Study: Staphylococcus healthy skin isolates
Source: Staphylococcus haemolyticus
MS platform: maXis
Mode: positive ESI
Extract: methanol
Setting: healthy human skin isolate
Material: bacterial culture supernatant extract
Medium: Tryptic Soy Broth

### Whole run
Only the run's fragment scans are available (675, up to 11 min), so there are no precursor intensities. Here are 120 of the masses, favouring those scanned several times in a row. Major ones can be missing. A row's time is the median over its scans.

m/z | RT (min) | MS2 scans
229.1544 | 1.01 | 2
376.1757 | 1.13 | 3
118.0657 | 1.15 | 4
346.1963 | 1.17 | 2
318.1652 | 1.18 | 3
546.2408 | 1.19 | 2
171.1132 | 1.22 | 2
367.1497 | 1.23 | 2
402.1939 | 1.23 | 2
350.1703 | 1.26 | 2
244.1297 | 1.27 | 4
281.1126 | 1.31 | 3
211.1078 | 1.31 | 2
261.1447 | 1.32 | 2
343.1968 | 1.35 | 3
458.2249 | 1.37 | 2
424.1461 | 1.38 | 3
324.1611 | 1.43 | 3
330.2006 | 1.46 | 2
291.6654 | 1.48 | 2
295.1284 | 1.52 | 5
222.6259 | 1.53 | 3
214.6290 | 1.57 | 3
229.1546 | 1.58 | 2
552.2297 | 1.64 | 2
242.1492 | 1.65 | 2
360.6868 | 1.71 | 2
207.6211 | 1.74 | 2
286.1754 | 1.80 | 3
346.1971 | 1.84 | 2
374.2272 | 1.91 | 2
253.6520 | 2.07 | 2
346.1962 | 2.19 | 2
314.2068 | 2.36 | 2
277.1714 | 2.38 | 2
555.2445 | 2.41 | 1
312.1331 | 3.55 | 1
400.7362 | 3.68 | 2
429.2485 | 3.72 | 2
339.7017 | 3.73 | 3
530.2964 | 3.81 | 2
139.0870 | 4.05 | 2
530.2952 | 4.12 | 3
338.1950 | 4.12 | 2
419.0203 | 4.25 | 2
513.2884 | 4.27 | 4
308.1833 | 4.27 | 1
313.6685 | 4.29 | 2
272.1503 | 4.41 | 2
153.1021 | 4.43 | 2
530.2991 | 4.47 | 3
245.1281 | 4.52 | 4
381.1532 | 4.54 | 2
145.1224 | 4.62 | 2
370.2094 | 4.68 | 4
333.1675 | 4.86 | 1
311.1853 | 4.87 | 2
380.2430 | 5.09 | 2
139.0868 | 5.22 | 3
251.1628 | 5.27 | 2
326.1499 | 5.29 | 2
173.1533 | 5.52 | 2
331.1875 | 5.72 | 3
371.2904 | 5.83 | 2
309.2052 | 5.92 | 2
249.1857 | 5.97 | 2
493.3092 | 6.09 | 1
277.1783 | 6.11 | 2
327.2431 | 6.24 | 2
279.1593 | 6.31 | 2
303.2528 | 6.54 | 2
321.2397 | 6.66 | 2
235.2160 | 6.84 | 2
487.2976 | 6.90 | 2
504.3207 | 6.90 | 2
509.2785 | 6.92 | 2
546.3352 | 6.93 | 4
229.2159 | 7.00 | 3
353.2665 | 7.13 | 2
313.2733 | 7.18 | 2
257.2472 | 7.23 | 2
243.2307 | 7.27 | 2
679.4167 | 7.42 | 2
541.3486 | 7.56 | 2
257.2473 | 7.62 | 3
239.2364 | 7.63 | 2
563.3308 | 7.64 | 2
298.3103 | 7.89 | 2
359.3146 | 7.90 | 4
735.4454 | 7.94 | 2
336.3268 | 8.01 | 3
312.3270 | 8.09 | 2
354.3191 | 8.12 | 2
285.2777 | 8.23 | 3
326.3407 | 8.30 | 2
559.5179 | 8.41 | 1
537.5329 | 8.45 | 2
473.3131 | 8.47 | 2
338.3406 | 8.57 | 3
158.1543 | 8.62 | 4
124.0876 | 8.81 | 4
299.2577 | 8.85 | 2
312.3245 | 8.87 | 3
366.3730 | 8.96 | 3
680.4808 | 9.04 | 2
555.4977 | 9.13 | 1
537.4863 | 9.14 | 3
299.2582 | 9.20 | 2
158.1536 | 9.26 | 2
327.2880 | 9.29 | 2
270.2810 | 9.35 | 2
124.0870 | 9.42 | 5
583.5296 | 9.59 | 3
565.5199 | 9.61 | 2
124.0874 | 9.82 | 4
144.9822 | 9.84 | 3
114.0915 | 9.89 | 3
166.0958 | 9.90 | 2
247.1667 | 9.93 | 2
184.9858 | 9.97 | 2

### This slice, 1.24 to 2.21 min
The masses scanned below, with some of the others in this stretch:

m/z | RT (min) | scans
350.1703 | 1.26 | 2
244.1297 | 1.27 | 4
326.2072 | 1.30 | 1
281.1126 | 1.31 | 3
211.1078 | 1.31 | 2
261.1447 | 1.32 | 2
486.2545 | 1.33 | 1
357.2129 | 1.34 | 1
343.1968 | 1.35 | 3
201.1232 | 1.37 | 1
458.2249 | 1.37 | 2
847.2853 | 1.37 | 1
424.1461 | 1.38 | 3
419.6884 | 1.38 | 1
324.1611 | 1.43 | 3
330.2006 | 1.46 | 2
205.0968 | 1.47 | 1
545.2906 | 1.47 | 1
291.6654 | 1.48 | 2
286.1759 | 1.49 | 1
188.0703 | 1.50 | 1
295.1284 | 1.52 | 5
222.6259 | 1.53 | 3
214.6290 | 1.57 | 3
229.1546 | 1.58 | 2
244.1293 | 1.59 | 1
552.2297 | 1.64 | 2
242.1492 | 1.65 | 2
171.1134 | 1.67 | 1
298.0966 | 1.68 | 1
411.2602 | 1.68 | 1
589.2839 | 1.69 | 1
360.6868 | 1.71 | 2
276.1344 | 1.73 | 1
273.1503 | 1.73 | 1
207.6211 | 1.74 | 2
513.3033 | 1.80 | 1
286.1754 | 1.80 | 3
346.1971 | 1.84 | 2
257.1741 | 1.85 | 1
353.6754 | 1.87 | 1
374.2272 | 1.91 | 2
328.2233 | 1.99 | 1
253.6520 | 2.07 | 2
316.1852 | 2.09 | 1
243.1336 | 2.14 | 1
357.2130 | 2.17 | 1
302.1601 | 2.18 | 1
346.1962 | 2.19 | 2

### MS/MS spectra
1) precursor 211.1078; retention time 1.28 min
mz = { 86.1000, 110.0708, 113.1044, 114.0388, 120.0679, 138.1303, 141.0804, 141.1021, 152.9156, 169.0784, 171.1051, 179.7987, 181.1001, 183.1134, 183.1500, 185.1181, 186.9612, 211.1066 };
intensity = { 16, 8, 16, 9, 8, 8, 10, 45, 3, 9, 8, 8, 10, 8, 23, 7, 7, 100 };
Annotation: Best ion formula, uncertain: C10H15N2O3+. A better scan would help confirm this.

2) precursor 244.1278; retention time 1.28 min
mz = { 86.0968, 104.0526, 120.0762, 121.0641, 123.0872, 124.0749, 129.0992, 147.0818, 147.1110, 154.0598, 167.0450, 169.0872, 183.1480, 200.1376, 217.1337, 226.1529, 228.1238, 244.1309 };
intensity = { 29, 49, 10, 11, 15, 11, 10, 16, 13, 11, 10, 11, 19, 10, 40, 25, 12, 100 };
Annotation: Neutral losses: CO2 to 200.1376. Low-mass fragments fit 147.1110 C6H15N2O2+, 86.0968 C5H12N+. Formula: undetermined. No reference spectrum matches.

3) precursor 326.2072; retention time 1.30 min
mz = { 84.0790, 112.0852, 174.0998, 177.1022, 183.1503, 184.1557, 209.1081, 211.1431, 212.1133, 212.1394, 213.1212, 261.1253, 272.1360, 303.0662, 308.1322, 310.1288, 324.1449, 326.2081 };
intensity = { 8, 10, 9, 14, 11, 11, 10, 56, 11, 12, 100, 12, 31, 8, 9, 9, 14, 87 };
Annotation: Best ion formula, uncertain: C16H28N3O4+.
Assigned peaks:
  84.0790: C5H10N+
  112.0852: C5H10N3+
  177.1022: C10H13N2O+
  183.1503: C10H19N2O+
  209.1081: C14H13N2+
  211.1431: C11H19N2O2+
  212.1394: C10H18N3O2+
  213.1212: C10H17N2O3+
  326.2081: precursor
Ranked candidates for C16H27N3O4 [M+H]+:
  0.38 Ile-Pro-Pro, CCC(C)C(N)C(=O)N1CCCC1C(=O)N1CCCC1C(=O)O
  0.14 Leu-Pro-Pro, CC(C)CC(N)C(=O)N1CCCC1C(=O)N1CCCC1C(=O)O
  0.48 other

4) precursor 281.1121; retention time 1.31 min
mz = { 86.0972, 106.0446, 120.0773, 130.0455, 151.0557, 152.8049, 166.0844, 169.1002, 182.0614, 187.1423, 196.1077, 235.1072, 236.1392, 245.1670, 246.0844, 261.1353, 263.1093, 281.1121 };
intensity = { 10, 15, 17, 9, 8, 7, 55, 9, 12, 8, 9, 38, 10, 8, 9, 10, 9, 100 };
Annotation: [M+H]+ of C13H16N2O5; a weak lead is Asp-Phe, NC(CC(=O)O)C(=O)NC(Cc1ccccc1)C(=O)O or something close to it.

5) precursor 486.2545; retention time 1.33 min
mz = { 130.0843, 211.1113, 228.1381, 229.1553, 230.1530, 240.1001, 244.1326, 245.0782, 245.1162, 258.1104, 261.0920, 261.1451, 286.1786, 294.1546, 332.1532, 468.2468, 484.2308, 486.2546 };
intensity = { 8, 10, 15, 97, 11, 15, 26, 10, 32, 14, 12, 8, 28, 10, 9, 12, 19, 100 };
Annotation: Neutral losses: H2O to 468.2468. Formula: undetermined. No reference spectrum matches.

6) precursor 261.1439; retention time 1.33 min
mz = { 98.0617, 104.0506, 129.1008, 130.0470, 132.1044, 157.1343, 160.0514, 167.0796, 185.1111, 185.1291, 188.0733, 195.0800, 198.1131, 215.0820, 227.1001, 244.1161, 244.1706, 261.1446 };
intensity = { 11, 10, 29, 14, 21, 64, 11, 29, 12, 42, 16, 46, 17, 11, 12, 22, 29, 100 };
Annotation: The ion is C11H21N2O5+. A better scan would help confirm this.

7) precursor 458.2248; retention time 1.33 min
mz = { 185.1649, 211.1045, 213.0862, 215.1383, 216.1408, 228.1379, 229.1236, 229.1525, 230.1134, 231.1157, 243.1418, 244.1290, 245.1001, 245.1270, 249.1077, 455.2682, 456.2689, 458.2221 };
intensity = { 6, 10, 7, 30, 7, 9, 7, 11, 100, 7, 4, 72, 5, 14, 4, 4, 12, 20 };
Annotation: C19H32N5O8+; most likely C19H31N5O8 as [M+H]+. No structure assigned.
Assigned peaks:
  185.1649: C10H21N2O+
  211.1045: C5H15N4O5+
  213.0862: C9H13N2O4+
  215.1383: C10H19N2O3+
  228.1379: C15H18NO+
  229.1236: C15H17O2+
  229.1525: C11H21N2O3+
  230.1134: C9H16N3O4+
  244.1290: C10H18N3O4+
  249.1077: C9H17N2O6+
  458.2221: precursor
Ranked candidates for C19H31N5O8 [M+H]+:
  0.16 CC(C)C(NC(=O)C(N)CCC(=O)O)C(=O)N1CCCC1C(=O)NC(CC(N)=O)C(=O)O (in silico)
  0.84 other

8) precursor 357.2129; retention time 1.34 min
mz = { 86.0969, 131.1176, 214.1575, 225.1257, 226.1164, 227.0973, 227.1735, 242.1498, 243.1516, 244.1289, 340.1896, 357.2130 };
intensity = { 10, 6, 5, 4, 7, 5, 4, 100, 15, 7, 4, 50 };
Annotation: Best ion formula, uncertain: C16H29N4O5+.
Assigned peaks:
  86.0969: C5H12N+
  131.1176: C6H15N2O+
  214.1575: C15H20N+
  226.1164: C10H16N3O3+
  227.1735: C12H23N2O2+
  242.1498: C11H20N3O3+
  244.1289: C10H18N3O4+
  340.1896: C16H26N3O5+
  357.2130: precursor
Ranked candidates for C16H28N4O5 [M+H]+:
  0.38 Leu-Gln-Pro, CC(C)CC(N)C(=O)NC(CCC(N)=O)C(=O)N1CCCC1C(=O)O
  0.10 Ile-Gln-Pro, CCC(C)C(N)C(=O)NC(CCC(N)=O)C(=O)N1CCCC1C(=O)O
  0.52 other

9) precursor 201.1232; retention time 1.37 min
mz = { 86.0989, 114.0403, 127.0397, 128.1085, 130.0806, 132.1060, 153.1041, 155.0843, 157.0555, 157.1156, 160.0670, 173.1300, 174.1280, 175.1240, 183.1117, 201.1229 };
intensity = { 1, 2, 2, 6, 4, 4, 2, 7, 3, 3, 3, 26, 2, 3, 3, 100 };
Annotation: C9H17N2O3+; most likely C9H16N2O3 as [M+H]+. No structure assigned. Class: Carboxylic acids and derivatives. A better scan would help confirm this.
Assigned peaks:
  127.0397: C6H7O3+
  128.1085: C7H14NO+
  173.1300: C8H17N2O2+
  183.1117: C9H15N2O2+
  201.1229: precursor
Ranked candidates for C9H16N2O3 [M+H]+:
  0.29 CC(C)CC1N=C(O)C(CO)N=C1O
  0.14 Cyclo-(Ile-Ser), CCC(C)C1NC(=O)C(CO)NC1=O
  0.05 1,3-diethyl-6-(hydroxymethyl)piperazine-2,5-dione, CCC1NC(=O)C(CO)N(CC)C1=O
  0.52 other

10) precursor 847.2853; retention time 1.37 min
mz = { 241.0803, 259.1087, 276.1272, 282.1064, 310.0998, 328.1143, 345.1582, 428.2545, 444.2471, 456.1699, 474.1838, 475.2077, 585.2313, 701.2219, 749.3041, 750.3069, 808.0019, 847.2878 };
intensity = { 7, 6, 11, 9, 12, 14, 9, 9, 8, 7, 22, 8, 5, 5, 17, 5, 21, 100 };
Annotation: Neutral losses: H3PO4 to 749.3041, C6H10O4 to 701.2219. Formula: undetermined. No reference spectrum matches.

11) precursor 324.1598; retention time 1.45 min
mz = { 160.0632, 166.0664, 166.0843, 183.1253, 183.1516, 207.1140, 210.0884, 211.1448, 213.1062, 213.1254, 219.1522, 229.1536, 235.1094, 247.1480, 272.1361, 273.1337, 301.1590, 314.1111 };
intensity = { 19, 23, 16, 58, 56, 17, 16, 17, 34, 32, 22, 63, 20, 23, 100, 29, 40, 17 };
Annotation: Formula: undetermined. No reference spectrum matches.

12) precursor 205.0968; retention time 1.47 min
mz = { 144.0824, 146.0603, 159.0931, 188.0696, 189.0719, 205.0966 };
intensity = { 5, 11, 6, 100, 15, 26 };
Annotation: [M+H]+ of C11H12N2O2, probably Tryptophan, NC(Cc1c[nH]c2ccccc12)C(=O)O. Class: Indoles and derivatives.
Assigned peaks:
  144.0824: C10H10N+
  146.0603: C9H8NO+
  159.0931: C10H11N2+ tryptophan immonium
  188.0696: C11H10NO2+
  205.0966: precursor
Ranked candidates for C11H12N2O2 [M+H]+:
  0.82 Tryptophan, NC(Cc1c[nH]c2ccccc12)C(=O)O
  0.18 other

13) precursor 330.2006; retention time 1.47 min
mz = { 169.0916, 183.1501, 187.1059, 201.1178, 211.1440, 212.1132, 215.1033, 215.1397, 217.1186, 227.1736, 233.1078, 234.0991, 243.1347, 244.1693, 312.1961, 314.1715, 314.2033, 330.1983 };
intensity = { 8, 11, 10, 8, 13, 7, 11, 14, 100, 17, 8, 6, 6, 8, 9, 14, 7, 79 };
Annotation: C15H28N3O5+; most likely C15H27N3O5 as [M+H]+. No structure assigned. A better scan would help confirm this.
Assigned peaks:
  183.1501: C10H19N2O+
  187.1059: C8H15N2O3+
  211.1440: C11H19N2O2+
  215.1033: C9H15N2O4+
  215.1397: C10H19N2O3+
  217.1186: C9H17N2O4+
  227.1736: C12H23N2O2+
  243.1347: C11H19N2O4+
  314.1715: C14H24N3O5+
  330.1983: precursor
Ranked candidates for C15H27N3O5 [M+H]+:
  0.14 Ile-Pro-Thr, CCC(C)C(N)C(=O)N1CCCC1C(=O)NC(C(=O)O)C(C)O
  0.05 Leu-Pro-Thr, CC(C)CC(N)C(=O)N1CCCC1C(=O)NC(C(=O)O)C(C)O
  0.81 other

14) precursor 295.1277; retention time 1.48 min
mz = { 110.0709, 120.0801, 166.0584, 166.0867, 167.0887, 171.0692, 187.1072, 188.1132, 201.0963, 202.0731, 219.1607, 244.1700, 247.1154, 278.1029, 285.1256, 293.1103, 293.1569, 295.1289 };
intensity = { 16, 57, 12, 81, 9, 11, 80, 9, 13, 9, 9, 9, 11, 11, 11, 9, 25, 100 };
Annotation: [M+H]+ of C14H18N2O5; best candidate, uncertain: Glutamylphenylalanine, NC(CCC(=O)NC(Cc1ccccc1)C(=O)O)C(=O)O. Class: Carboxylic acids and derivatives.
Assigned peaks:
  120.0801: C8H10N+
  166.0867: C9H12NO2+
  187.1072: C8H15N2O3+
  278.1029: C14H16NO5+
  295.1289: precursor
Ranked candidates for C14H18N2O5 [M+H]+:
  0.58 Glutamylphenylalanine, NC(CCC(=O)NC(Cc1ccccc1)C(=O)O)C(=O)O
  0.42 other

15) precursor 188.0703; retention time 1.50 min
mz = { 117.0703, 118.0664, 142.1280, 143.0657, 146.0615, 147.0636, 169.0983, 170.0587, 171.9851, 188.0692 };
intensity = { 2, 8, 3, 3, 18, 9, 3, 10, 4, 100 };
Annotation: Elutes with scan 12, and together they fit one molecule, C11H12N2O2, as [M+H]+ there and [M+H-NH3]+ here. The ion is then C11H10NO2+.
Assigned peaks:
  117.0703: C9H9+
  118.0664: C8H8N+
  146.0615: C9H8NO+
  170.0587: C11H8NO+
  188.0692: precursor

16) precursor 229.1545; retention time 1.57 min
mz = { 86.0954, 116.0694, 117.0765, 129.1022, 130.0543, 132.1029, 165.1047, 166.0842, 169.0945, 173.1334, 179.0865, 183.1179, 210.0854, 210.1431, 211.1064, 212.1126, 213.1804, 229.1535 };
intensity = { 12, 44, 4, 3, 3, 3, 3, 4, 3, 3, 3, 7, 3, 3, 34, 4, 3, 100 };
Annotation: Best ion formula, uncertain: C11H21N2O3+. Class: Carboxylic acids and derivatives. May be an in-source fragment.
Assigned peaks:
  86.0954: C5H12N+
  116.0694: C5H10NO2+
  129.1022: C6H13N2O+
  132.1029: C6H14NO2+
  166.0842: C9H12NO2+
  229.1535: precursor

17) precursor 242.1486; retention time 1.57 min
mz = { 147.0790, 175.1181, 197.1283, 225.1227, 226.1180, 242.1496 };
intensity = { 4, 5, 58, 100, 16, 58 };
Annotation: C11H20N3O3+; most likely C11H19N3O3 as [M+H]+. No structure assigned. A better scan would help confirm this.
Assigned peaks:
  197.1283: C10H17N2O2+
  225.1227: C11H17N2O3+
  226.1180: C10H16N3O3+
  242.1496: precursor

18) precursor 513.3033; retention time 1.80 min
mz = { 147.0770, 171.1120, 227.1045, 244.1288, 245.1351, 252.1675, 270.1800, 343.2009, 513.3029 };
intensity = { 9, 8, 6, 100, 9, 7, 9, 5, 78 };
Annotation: C23H41N6O7+; most likely C23H40N6O7 as [M+H]+. No structure assigned.
Assigned peaks:
  147.0770: C5H11N2O3+
  171.1120: C8H15N2O2+
  244.1288: C10H18N3O4+
  513.3029: precursor
Ranked candidates for C23H40N6O7 [M+H]+:
  0.16 CC(=O)NC(CCCCN)C(=O)NC(C(=O)N1CCCC1C(=O)NC(CCC(N)=O)C(=O)O)C(C)C (in silico)
  0.84 other

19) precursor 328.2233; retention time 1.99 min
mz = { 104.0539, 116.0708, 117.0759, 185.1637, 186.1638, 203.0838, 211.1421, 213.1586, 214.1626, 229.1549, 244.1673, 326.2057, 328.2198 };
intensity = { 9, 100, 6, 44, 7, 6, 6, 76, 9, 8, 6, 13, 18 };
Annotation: C16H30N3O4+; most likely C16H29N3O4 as [M+H]+. No structure assigned. Class: Carboxylic acids and derivatives.
Assigned peaks:
  116.0708: C5H10NO2+
  185.1637: C10H21N2O+
  211.1421: C11H19N2O2+
  213.1586: C11H21N2O2+
  229.1549: C11H21N2O3+
  328.2198: precursor
Ranked candidates for C16H29N3O4 [M+H]+:
  0.29 Val-Leu-Pro, CC(C)CC(NC(=O)C(N)C(C)C)C(=O)N1CCCC1C(=O)O
  0.14 Val-Ile-Pro, CCC(C)C(NC(=O)C(N)C(C)C)C(=O)N1CCCC1C(=O)O
  0.06 Ile-Val-Pro, CCC(C)C(N)C(=O)NC(C(=O)N1CCCC1C(=O)O)C(C)C
  0.05 Leu-Val-Pro, CC(C)CC(N)C(=O)NC(C(=O)N1CCCC1C(=O)O)C(C)C
  0.46 other

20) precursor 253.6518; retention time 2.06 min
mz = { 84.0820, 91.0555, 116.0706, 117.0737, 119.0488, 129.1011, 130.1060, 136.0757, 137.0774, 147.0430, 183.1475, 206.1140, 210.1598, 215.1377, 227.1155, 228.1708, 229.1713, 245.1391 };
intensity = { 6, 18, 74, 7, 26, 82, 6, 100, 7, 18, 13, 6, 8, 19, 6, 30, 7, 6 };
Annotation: Formula: undetermined. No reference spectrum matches.

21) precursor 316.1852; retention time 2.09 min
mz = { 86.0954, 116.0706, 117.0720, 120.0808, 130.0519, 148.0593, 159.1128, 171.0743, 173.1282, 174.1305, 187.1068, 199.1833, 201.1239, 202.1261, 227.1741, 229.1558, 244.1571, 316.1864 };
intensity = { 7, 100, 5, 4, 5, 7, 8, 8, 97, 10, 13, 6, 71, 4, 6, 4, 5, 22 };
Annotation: C14H26N3O5+; most likely C14H25N3O5 as [M+H]+. No structure assigned. Class: Carboxylic acids and derivatives.
Assigned peaks:
  86.0954: C5H12N+
  116.0706: C5H10NO2+
  120.0808: C8H10N+
  148.0593: C5H10NO4+
  159.1128: C7H15N2O2+
  171.0743: C7H11N2O3+
  173.1282: C8H17N2O2+
  187.1068: C8H15N2O3+
  201.1239: C9H17N2O3+
  227.1741: C12H23N2O2+
  229.1558: C11H21N2O3+
  316.1864: precursor
Ranked candidates for C14H25N3O5 [M+H]+:
  0.29 Thr-Val-Pro, CC(C)C(NC(=O)C(N)C(C)O)C(=O)N1CCCC1C(=O)O
  0.05 Val-Thr-Pro, CC(C)C(N)C(=O)NC(C(=O)N1CCCC1C(=O)O)C(C)O
  0.04 Leu-Ser-Pro, CC(C)CC(N)C(=O)NC(CO)C(=O)N1CCCC1C(=O)O
  0.04 Ser-Leu-Pro, CC(C)CC(NC(=O)C(N)CO)C(=O)N1CCCC1C(=O)O
  0.58 other

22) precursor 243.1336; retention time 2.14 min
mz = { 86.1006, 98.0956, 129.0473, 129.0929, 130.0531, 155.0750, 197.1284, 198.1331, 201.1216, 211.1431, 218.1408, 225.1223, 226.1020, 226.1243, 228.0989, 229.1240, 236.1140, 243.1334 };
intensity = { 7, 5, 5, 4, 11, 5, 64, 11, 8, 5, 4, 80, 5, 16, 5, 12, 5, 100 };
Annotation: C11H19N2O4+; most likely C11H18N2O4 as [M+H]+. No structure assigned.
Assigned peaks:
  98.0956: C6H12N+
  197.1284: C10H17N2O2+
  201.1216: C9H17N2O3+
  225.1223: C11H17N2O3+
  243.1334: precursor

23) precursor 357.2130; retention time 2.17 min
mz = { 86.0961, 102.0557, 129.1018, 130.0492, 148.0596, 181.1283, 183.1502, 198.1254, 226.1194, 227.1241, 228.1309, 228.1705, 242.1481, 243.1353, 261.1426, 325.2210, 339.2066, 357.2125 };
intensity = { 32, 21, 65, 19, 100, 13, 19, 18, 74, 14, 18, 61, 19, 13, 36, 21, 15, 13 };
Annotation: C16H29N4O5+; most likely C16H28N4O5 as [M+H]+. No structure assigned.
Assigned peaks:
  86.0961: C5H12N+
  102.0557: C4H8NO2+
  129.1018: C6H13N2O+
  130.0492: C5H8NO3+
  148.0596: C5H10NO4+
  181.1283: C5H17N4O3+
  183.1502: C10H19N2O+
  226.1194: C10H16N3O3+
  228.1705: C11H22N3O2+
  242.1481: C11H20N3O3+
  243.1353: C11H19N2O4+
  261.1426: C11H21N2O5+
  357.2125: precursor

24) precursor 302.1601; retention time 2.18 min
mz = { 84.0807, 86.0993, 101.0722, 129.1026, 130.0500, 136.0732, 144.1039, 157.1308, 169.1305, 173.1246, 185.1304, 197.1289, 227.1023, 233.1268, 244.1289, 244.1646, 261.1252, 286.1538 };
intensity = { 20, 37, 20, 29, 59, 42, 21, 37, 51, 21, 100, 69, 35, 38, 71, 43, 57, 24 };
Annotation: Low-mass fragments fit 101.0722 C4H9N2O+, 84.0807 C5H10N+. Candidate ion formulas, none certain: C15H20N5O2+, score 0.10. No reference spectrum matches.

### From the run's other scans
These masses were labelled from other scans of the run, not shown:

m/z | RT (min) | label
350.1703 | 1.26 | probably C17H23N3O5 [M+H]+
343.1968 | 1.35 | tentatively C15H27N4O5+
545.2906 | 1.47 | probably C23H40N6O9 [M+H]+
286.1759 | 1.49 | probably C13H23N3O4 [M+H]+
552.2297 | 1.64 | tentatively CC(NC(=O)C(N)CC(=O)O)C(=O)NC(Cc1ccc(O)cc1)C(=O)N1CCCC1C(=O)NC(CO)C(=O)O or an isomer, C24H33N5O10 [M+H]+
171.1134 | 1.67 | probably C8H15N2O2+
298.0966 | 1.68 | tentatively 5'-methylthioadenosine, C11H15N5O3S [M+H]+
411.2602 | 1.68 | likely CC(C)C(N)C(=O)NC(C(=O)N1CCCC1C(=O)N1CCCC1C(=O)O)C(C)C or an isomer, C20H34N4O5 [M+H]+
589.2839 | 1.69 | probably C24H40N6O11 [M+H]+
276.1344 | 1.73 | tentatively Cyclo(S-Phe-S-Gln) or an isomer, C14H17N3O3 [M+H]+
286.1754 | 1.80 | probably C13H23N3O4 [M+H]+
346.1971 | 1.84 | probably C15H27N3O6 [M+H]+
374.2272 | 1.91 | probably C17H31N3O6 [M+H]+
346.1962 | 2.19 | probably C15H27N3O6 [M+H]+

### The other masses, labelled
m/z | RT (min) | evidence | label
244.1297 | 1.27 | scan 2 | unknown
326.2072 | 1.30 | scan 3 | tentatively C16H28N3O4+
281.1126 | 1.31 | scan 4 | tentatively Asp-Phe or an isomer, C13H16N2O5 [M+H]+
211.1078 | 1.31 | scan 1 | tentatively C10H15N2O3+
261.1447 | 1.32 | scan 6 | probably C11H21N2O5+
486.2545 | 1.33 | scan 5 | unknown
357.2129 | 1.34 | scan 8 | tentatively C16H29N4O5+
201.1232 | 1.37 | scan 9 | probably C9H16N2O3 [M+H]+
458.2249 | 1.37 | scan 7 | probably C19H31N5O8 [M+H]+
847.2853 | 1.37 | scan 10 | unknown
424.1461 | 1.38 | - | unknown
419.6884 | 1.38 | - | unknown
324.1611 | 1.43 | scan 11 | unknown
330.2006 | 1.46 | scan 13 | probably C15H27N3O5 [M+H]+
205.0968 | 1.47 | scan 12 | likely Tryptophan, C11H12N2O2 [M+H]+
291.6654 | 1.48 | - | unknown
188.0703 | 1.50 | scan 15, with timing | probably [M+H-NH3]+ of the molecule that gives 205.0968 (likely Tryptophan)
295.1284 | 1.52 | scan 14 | tentatively Glutamylphenylalanine, C14H18N2O5 [M+H]+
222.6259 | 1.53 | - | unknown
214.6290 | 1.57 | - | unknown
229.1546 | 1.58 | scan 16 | tentatively C11H21N2O3+
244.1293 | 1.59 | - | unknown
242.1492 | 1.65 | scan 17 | probably C11H19N3O3 [M+H]+
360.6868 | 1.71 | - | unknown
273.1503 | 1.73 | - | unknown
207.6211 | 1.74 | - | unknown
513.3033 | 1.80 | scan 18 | probably C23H40N6O7 [M+H]+
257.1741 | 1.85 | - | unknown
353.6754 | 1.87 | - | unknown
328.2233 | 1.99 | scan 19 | probably C16H29N3O4 [M+H]+
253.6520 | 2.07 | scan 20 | unknown
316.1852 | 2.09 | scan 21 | probably C14H25N3O5 [M+H]+
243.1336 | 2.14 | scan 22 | probably C11H18N2O4 [M+H]+
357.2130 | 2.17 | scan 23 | probably C16H28N4O5 [M+H]+
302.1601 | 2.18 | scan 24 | unknown

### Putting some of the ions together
- At 1.47 min, 2 masses probably come from one molecule, likely Tryptophan (C11H12N2O2): 205.0968 [M+H]+ and 188.0703 [M+H-NH3]+.